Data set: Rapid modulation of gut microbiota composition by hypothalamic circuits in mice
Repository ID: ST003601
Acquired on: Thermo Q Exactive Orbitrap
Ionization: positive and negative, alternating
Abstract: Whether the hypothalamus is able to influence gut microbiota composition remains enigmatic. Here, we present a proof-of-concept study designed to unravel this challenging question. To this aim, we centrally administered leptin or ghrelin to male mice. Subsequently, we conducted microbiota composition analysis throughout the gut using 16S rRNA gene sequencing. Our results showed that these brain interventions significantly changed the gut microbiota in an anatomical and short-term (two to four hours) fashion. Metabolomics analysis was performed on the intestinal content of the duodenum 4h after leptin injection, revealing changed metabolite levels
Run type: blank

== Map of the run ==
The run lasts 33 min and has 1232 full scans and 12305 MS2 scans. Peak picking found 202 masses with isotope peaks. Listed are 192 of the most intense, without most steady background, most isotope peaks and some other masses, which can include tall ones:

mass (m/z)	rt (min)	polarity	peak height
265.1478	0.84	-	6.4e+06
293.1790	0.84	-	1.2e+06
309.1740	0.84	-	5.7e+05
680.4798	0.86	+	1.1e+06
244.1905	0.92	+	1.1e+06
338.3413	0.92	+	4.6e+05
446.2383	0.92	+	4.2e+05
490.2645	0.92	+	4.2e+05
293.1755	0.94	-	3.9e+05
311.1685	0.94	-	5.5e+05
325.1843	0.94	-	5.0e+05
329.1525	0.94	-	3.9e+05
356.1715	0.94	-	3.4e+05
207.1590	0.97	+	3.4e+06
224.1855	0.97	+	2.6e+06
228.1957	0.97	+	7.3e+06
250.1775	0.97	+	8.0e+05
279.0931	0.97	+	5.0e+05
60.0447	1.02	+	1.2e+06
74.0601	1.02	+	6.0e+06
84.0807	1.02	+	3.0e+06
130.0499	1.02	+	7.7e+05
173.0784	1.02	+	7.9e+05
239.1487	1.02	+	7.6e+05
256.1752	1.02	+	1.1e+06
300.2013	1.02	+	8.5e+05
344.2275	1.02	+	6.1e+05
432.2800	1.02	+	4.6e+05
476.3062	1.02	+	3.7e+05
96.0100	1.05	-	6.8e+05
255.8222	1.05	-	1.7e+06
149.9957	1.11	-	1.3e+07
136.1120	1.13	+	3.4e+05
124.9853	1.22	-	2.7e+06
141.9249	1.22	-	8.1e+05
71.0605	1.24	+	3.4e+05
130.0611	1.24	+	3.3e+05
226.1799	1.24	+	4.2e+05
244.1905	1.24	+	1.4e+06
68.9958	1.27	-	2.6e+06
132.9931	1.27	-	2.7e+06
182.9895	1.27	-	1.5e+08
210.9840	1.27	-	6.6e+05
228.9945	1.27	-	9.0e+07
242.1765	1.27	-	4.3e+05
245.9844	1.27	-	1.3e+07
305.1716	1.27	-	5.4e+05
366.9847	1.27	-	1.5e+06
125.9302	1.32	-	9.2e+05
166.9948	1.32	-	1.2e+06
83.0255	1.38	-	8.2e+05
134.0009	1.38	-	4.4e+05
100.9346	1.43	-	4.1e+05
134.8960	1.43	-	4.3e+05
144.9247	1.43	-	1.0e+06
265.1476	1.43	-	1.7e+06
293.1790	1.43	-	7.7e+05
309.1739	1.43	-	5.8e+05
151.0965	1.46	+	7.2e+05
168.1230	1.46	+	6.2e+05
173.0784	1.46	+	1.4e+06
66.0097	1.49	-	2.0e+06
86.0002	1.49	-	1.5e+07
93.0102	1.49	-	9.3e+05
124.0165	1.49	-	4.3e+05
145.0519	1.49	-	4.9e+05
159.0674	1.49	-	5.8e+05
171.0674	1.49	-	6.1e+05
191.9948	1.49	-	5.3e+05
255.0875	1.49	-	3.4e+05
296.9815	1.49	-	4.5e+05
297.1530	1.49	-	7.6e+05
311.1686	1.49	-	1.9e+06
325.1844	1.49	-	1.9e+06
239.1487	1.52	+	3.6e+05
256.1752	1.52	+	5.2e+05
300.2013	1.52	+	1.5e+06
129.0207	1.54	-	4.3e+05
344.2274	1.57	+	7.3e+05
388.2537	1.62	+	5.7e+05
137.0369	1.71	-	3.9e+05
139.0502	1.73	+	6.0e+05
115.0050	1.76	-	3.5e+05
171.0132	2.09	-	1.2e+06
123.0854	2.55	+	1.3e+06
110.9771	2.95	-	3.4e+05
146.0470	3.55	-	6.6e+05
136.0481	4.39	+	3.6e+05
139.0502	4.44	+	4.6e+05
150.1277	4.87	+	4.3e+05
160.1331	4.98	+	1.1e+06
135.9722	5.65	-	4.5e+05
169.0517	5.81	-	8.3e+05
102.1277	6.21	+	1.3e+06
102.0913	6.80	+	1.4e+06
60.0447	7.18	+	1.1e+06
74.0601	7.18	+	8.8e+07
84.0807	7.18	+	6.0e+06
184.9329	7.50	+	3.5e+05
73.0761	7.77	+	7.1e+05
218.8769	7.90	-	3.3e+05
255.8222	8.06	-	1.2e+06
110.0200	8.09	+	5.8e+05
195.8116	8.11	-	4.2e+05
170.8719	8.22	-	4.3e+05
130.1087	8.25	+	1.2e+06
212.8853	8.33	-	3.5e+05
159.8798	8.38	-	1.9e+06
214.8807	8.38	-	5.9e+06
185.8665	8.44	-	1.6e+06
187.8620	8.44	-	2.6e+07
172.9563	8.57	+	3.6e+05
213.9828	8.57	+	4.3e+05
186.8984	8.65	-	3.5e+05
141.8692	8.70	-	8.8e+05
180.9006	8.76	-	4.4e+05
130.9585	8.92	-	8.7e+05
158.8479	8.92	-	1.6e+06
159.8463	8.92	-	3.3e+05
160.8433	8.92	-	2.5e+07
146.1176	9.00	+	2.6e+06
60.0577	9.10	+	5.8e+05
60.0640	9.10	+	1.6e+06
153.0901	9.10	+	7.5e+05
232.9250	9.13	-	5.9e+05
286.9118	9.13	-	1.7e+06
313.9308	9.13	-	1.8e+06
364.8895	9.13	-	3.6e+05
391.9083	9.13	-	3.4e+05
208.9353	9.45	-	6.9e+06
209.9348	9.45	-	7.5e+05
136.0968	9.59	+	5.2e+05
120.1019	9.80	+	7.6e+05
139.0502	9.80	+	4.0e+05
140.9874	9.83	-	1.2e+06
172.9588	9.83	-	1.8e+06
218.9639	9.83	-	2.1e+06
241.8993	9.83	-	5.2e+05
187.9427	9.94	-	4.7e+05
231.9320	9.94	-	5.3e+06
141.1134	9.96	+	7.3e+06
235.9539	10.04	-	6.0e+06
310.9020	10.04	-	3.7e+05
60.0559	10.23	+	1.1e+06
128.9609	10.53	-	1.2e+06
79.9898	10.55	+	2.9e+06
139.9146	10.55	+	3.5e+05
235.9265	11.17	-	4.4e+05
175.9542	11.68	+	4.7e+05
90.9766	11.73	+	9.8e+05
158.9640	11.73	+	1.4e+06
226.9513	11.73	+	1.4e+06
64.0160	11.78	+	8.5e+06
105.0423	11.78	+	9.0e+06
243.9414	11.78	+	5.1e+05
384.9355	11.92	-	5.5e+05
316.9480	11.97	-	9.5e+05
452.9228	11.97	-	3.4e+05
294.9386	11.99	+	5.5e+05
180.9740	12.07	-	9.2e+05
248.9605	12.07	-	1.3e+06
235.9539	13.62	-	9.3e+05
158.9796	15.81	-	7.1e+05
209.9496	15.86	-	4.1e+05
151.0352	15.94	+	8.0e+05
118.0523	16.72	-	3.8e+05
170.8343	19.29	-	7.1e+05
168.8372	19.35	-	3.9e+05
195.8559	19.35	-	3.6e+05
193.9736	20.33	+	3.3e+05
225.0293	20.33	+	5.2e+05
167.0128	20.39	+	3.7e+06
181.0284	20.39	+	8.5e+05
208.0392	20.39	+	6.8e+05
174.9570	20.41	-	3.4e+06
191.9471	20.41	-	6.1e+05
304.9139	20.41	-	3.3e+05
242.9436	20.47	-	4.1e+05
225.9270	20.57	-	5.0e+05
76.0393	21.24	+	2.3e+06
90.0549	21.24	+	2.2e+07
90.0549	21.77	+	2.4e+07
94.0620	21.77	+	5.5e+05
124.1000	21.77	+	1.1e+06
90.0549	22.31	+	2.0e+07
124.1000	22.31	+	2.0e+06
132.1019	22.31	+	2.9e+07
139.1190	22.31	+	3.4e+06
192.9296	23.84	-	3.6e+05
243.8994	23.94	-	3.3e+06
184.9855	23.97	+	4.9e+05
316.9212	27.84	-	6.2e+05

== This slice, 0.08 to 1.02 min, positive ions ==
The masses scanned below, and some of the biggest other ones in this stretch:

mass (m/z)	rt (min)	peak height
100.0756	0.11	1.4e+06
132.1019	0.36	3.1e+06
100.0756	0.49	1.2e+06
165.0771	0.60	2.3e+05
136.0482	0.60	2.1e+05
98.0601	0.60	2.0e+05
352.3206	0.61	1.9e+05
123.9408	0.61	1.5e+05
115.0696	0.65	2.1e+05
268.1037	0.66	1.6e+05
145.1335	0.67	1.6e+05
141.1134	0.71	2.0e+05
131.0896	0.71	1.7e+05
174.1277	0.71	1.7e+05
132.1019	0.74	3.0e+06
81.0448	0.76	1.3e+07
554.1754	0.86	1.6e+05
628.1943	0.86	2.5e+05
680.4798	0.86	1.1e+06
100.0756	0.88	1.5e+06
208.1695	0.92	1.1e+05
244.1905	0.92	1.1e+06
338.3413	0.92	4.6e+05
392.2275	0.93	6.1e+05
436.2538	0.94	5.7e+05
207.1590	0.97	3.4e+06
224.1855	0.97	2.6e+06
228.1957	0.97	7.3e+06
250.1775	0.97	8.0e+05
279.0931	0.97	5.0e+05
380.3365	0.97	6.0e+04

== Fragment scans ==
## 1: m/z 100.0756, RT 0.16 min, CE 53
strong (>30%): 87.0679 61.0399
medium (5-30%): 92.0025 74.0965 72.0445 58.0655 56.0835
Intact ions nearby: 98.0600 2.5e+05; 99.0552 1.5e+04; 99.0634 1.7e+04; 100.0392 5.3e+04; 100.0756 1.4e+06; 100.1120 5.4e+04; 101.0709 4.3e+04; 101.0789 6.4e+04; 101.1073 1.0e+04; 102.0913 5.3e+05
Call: Composition C5H10NO+; not identified further. Some main peaks are unassigned, so the spectrum may be mixed.

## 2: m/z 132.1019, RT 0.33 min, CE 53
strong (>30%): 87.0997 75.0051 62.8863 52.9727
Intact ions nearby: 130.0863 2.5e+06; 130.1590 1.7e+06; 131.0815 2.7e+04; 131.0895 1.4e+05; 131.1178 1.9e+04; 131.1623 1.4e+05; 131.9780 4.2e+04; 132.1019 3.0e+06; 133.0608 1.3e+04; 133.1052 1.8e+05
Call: Composition C6H14NO2+; not identified further. Some main peaks are unassigned, so the spectrum may be mixed.

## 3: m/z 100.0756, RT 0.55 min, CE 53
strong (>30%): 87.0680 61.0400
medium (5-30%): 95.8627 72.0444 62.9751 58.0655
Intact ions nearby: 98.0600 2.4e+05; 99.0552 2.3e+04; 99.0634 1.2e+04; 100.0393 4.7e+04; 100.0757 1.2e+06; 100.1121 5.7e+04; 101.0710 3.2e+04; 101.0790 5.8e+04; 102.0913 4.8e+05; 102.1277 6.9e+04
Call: Composition C5H10NO+; not identified further. Some main peaks are unassigned, so the spectrum may be mixed.

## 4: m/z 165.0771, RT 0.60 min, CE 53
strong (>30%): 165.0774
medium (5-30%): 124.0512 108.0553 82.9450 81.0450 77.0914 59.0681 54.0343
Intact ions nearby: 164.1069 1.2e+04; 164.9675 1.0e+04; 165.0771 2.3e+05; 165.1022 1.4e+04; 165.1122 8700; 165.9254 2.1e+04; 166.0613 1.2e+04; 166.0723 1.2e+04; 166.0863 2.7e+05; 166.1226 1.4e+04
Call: Ion formula probably C7H9N4O+. A better scan would help confirm this.

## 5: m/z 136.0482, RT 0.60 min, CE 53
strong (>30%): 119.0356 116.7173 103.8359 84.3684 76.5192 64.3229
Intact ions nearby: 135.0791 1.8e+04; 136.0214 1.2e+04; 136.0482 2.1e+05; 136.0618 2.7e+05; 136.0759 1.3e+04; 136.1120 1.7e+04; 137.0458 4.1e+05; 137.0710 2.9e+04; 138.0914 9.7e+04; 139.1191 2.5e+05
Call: Ion formula probably C4H7N3NaO+. Another ion of the same compound would help confirm this. The spectrum may be mixed.

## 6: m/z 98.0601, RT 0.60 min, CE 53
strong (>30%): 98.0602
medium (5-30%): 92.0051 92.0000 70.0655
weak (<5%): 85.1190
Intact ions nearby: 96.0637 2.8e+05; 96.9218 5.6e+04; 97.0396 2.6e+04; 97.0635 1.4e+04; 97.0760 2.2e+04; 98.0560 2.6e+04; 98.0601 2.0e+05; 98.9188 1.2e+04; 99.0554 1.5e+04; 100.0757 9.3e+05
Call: Ion formula probably C5H8NO+.

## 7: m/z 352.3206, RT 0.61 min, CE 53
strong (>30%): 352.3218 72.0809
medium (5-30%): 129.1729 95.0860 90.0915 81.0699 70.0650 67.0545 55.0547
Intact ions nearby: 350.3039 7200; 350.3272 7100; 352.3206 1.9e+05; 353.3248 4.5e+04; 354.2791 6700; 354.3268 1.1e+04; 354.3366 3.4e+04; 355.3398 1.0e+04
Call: [M+H]+ of C22H41NO2; a weak lead is 2-(dimethylamino)ethyl (9Z,12Z)-octadeca-9,12-dienoate, CCCCCC=CCC=CCCCCCCCC(=O)OCCN(C)C or something close to it. (p = 0.55).
Annotated peaks: 55.0547 = C4H7+ | 67.0545 = C5H7+ | 70.0650 = C4H8N+ | 72.0809 = C4H10N+ | 81.0699 = C6H9+ | 90.0915 = C4H12NO+ | 95.0860 = C7H11+ | 352.3218 = C22H42NO2+ precursor

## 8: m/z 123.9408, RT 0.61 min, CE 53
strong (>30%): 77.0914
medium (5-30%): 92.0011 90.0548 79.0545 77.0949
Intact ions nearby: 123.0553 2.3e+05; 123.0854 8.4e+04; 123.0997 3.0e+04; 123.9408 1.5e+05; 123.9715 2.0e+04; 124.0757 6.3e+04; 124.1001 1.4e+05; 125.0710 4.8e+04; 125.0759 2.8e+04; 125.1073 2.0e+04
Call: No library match. No confident formula. The spectrum may be mixed.

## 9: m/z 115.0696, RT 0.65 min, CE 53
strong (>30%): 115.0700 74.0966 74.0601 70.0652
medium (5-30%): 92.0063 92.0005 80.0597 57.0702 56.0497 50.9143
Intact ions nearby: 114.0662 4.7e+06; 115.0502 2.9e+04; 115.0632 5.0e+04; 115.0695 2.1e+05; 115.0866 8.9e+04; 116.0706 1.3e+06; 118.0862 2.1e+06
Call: Ion formula probably C4H8N3O+. What was isolated is the M+1 isotope of that ion.

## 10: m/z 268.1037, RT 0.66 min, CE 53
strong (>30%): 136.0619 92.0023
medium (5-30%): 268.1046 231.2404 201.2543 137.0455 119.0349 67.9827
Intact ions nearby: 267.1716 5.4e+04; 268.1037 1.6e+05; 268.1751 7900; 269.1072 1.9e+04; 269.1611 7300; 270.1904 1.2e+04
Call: [M+H]+ of C10H13N5O4, probably Adenosine, Nc1ncnc2c1ncn2C1OC(CO)C(O)C1O. (p = 0.81).
Ranked candidates for C10H13N5O4 [M+H]+: Adenosine, Nc1ncnc2c1ncn2C1OC(CO)C(O)C1O 81% | something else 19%
Annotated peaks: 136.0619 = C5H6N5+ protonated adenine | 137.0455 = C5H5N4O+ | 268.1046 = C10H14N5O4+ precursor

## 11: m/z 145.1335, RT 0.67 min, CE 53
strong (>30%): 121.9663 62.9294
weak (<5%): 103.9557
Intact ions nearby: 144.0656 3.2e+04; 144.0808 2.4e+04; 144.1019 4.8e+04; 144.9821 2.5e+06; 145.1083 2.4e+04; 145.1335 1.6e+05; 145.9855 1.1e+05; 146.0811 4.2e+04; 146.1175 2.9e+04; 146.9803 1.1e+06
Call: Ion formula probably C7H17N2O+. Another ion of the same compound would help confirm this. Some main peaks are unassigned, so the spectrum may be mixed. The spectrum may be mixed.

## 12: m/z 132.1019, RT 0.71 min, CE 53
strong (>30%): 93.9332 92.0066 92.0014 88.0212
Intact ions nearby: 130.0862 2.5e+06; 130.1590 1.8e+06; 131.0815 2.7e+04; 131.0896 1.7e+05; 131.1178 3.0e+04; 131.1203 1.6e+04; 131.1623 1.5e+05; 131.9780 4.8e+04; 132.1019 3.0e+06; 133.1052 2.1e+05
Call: Composition C6H14NO2+; not identified further. Some main peaks are unassigned, so the spectrum may be mixed.

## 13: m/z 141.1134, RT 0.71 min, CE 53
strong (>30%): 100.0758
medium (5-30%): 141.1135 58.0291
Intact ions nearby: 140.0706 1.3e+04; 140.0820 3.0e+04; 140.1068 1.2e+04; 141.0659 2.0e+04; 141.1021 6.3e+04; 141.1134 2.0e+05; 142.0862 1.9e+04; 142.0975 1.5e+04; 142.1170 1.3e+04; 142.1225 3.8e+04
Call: Ion formula probably C6H13N4+. A better scan would help confirm this.

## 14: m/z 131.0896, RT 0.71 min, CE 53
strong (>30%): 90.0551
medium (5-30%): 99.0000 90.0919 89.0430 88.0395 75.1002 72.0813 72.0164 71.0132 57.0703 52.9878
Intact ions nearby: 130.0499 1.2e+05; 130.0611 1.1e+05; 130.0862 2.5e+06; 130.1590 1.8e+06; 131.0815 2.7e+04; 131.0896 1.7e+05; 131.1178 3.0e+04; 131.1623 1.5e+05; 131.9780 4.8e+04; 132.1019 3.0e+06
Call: Ion C6H12NO2+, likely [M+H]+ of C6H11NO2; structure open. What was isolated is the M+1 isotope of that ion. (p = 0.89) The spectrum may be mixed.

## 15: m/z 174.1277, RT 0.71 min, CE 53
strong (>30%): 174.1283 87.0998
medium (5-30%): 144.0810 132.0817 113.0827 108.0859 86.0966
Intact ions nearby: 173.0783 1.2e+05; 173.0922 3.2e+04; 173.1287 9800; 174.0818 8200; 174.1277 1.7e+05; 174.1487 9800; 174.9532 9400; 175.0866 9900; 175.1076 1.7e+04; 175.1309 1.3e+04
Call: Ion formula probably C12H16N+.

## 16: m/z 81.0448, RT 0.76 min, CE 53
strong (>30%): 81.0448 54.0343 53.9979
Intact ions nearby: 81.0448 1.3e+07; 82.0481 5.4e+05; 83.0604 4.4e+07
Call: Ion C4H5N2+, likely [M+H]+ of C4H4N2; structure open. (p = 0.73).
Ranked candidates for C4H4N2 [M+H]+: Pyrimidine, c1cncnc1 25% | Pyrazine, c1cnccn1 11% | Pyridazine, c1ccnnc1 5% | something else 59%
Annotated peaks: 54.0343 = C3H4N+ | 81.0448 = C4H5N2+ precursor

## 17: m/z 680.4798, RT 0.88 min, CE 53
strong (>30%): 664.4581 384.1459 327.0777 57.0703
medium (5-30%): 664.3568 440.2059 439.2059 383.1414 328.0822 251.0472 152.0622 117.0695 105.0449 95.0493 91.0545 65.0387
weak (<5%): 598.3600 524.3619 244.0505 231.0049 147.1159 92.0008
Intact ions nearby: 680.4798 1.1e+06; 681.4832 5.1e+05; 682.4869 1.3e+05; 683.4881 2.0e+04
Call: Ion formula probably C42H67NO4P+.

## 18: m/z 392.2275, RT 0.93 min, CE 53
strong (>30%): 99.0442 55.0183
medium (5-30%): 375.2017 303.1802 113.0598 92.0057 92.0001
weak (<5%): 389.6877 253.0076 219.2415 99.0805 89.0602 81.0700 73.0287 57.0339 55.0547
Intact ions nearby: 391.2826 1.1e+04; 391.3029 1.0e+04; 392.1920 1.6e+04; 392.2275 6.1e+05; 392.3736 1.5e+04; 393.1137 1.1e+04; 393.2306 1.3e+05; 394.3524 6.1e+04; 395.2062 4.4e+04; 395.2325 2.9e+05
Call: Ion formula probably C18H34NO8+. (p = 0.70).
Annotated peaks: 55.0183 = C3H3O+ | 73.0287 = C3H5O2+ | 81.0700 = C6H9+ | 99.0442 = C5H7O2+ | 113.0598 = C6H9O2+ | 303.1802 = C15H27O6+ | 375.2017 = C18H31O8+

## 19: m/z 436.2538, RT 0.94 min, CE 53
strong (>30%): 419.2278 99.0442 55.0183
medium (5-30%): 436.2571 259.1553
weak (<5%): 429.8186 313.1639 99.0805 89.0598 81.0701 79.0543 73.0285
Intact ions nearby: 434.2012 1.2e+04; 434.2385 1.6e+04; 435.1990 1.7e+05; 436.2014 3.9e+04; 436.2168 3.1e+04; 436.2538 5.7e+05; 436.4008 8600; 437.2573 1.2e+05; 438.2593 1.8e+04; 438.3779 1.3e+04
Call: C20H38NO9+ fits the precursor's mass; [M+NH4]+ of C20H34O9. Structure not assigned.
Annotated peaks: 55.0183 = C3H3O+ | 81.0701 = C6H9+ | 89.0598 = C4H9O2+ | 99.0442 = C5H7O2+ | 259.1553 = C13H23O5+ | 419.2278 = C20H35O9+ | 436.2571 = C20H38NO9+ precursor

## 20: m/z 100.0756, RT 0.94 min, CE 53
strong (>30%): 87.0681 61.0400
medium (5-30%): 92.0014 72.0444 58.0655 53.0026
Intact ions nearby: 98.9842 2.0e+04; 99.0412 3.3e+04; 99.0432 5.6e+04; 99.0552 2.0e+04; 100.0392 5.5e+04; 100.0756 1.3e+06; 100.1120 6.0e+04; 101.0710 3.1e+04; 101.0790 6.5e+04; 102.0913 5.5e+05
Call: Composition C5H10NO+; not identified further. (p = 0.90).
Annotated peaks: 53.0026 = C3HO+ | 58.0655 = C3H8N+ | 72.0444 = C3H6NO+

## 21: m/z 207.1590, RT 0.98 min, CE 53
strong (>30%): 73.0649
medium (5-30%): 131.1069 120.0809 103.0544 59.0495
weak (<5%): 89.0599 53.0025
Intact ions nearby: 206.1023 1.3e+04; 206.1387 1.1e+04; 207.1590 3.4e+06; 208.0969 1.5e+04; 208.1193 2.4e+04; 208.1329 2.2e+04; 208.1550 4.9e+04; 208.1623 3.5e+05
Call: Formula only (level 4): ion C10H23O4+; adduct uncertain.
Annotated peaks: 59.0495 = C3H7O+ | 73.0649 = C4H9O+ | 131.1069 = C7H15O2+

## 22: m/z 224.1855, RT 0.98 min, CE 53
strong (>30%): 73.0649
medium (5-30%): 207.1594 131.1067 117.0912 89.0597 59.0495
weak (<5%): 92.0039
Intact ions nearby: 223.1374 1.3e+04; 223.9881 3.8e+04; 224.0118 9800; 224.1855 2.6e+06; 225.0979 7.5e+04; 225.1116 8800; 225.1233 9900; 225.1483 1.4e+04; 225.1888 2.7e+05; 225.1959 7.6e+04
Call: Ion C10H26NO4+, likely [M+NH4]+ of C10H22O4; structure open. (p = 0.96).
Ranked candidates for C10H22O4 [M+NH4]+: COCC(C)OCC(C)OCC(C)O 25% | something else 75%
Annotated peaks: 59.0495 = C3H7O+ | 73.0649 = C4H9O+ | 89.0597 = C4H9O2+ | 117.0912 = C6H13O2+ | 131.1067 = C7H15O2+ | 207.1594 = C10H23O4+

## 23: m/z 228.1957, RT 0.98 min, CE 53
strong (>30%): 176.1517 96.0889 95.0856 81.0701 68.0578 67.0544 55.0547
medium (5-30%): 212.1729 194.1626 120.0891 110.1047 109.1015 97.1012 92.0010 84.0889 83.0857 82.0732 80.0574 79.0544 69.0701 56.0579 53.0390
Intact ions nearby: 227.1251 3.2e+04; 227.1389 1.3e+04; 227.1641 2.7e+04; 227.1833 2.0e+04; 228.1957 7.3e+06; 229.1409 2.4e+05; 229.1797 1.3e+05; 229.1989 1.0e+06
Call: Ion formula probably C13H26NO2+. A better scan would help confirm this. (p = 0.88).
Annotated peaks: 53.0390 = C4H5+ | 55.0547 = C4H7+ | 67.0544 = C5H7+ | 69.0701 = C5H9+ | 79.0544 = C6H7+ | 81.0701 = C6H9+ | 83.0857 = C6H11+ | 95.0856 = C7H11+ | 97.1012 = C7H13+ | 109.1015 = C8H13+

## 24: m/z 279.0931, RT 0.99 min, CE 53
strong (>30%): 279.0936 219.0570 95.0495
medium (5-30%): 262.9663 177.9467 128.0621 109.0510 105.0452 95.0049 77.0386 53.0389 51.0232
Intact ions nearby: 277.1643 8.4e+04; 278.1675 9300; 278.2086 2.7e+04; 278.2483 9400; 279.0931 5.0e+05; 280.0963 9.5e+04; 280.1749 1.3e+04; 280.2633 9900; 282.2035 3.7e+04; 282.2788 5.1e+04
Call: Ion formula probably C18H16OP+.

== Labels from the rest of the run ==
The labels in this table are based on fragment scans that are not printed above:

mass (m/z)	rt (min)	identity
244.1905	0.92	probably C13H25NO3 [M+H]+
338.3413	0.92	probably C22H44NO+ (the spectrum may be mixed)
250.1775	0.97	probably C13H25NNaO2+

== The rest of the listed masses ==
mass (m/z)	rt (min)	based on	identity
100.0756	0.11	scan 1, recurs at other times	probably C5H10NO+ (the spectrum may be mixed) (perhaps background, or a peak's tail)
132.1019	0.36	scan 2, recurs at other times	probably C6H14NO2+ (the spectrum may be mixed) (perhaps background, or a peak's tail)
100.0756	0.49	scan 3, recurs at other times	probably C5H10NO+ (the spectrum may be mixed) (perhaps background, or a peak's tail)
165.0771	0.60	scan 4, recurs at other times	tentatively C7H9N4O+ (perhaps background, or a peak's tail)
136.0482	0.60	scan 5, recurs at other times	tentatively C4H7N3NaO+ (the spectrum may be mixed) (perhaps background, or a peak's tail)
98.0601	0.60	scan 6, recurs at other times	tentatively C5H8NO+ (perhaps background, or a peak's tail)
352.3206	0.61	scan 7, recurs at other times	tentatively 2-(dimethylamino)ethyl (9Z,12Z)-octadeca-9,12-dienoate or an isomer, C22H41NO2 [M+H]+ (perhaps background, or a peak's tail)
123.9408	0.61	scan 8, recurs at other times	not assigned (perhaps background, or a peak's tail)
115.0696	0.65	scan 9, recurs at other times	perhaps an isotope peak of C4H8N3O+ (perhaps background, or a peak's tail)
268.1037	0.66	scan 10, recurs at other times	likely Adenosine, C10H13N5O4 [M+H]+ (perhaps background, or a peak's tail)
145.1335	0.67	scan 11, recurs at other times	tentatively C7H17N2O+ (the spectrum may be mixed) (perhaps background, or a peak's tail)
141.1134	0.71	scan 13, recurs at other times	tentatively C6H13N4+ (perhaps background, or a peak's tail)
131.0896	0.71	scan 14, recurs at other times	perhaps an isotope peak of C6H12NO2+ (perhaps background, or a peak's tail)
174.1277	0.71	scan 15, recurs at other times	tentatively C12H16N+ (perhaps background, or a peak's tail)
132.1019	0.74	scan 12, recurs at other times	probably C6H14NO2+ (the spectrum may be mixed) (perhaps background, or a peak's tail)
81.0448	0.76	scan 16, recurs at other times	probably C4H4N2 [M+H]+ (perhaps background, or a peak's tail)
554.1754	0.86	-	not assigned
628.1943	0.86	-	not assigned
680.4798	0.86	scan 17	tentatively C42H67NO4P+
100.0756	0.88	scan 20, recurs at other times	C5H10NO+ (perhaps background, or a peak's tail)
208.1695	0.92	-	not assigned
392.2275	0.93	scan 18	tentatively C18H34NO8+
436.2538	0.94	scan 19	probably C20H34O9 [M+NH4]+
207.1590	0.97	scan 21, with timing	probably [M+H]+ of the molecule that gives 224.1855 (C10H22O4)
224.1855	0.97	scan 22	probably C10H22O4 [M+NH4]+
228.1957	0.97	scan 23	tentatively C13H26NO2+
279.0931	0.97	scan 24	tentatively C18H16OP+
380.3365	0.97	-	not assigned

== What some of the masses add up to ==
- At 0.97 min, 2 masses probably come from one molecule, C10H22O4: 224.1855 [M+NH4]+ and 207.1590 [M+H]+.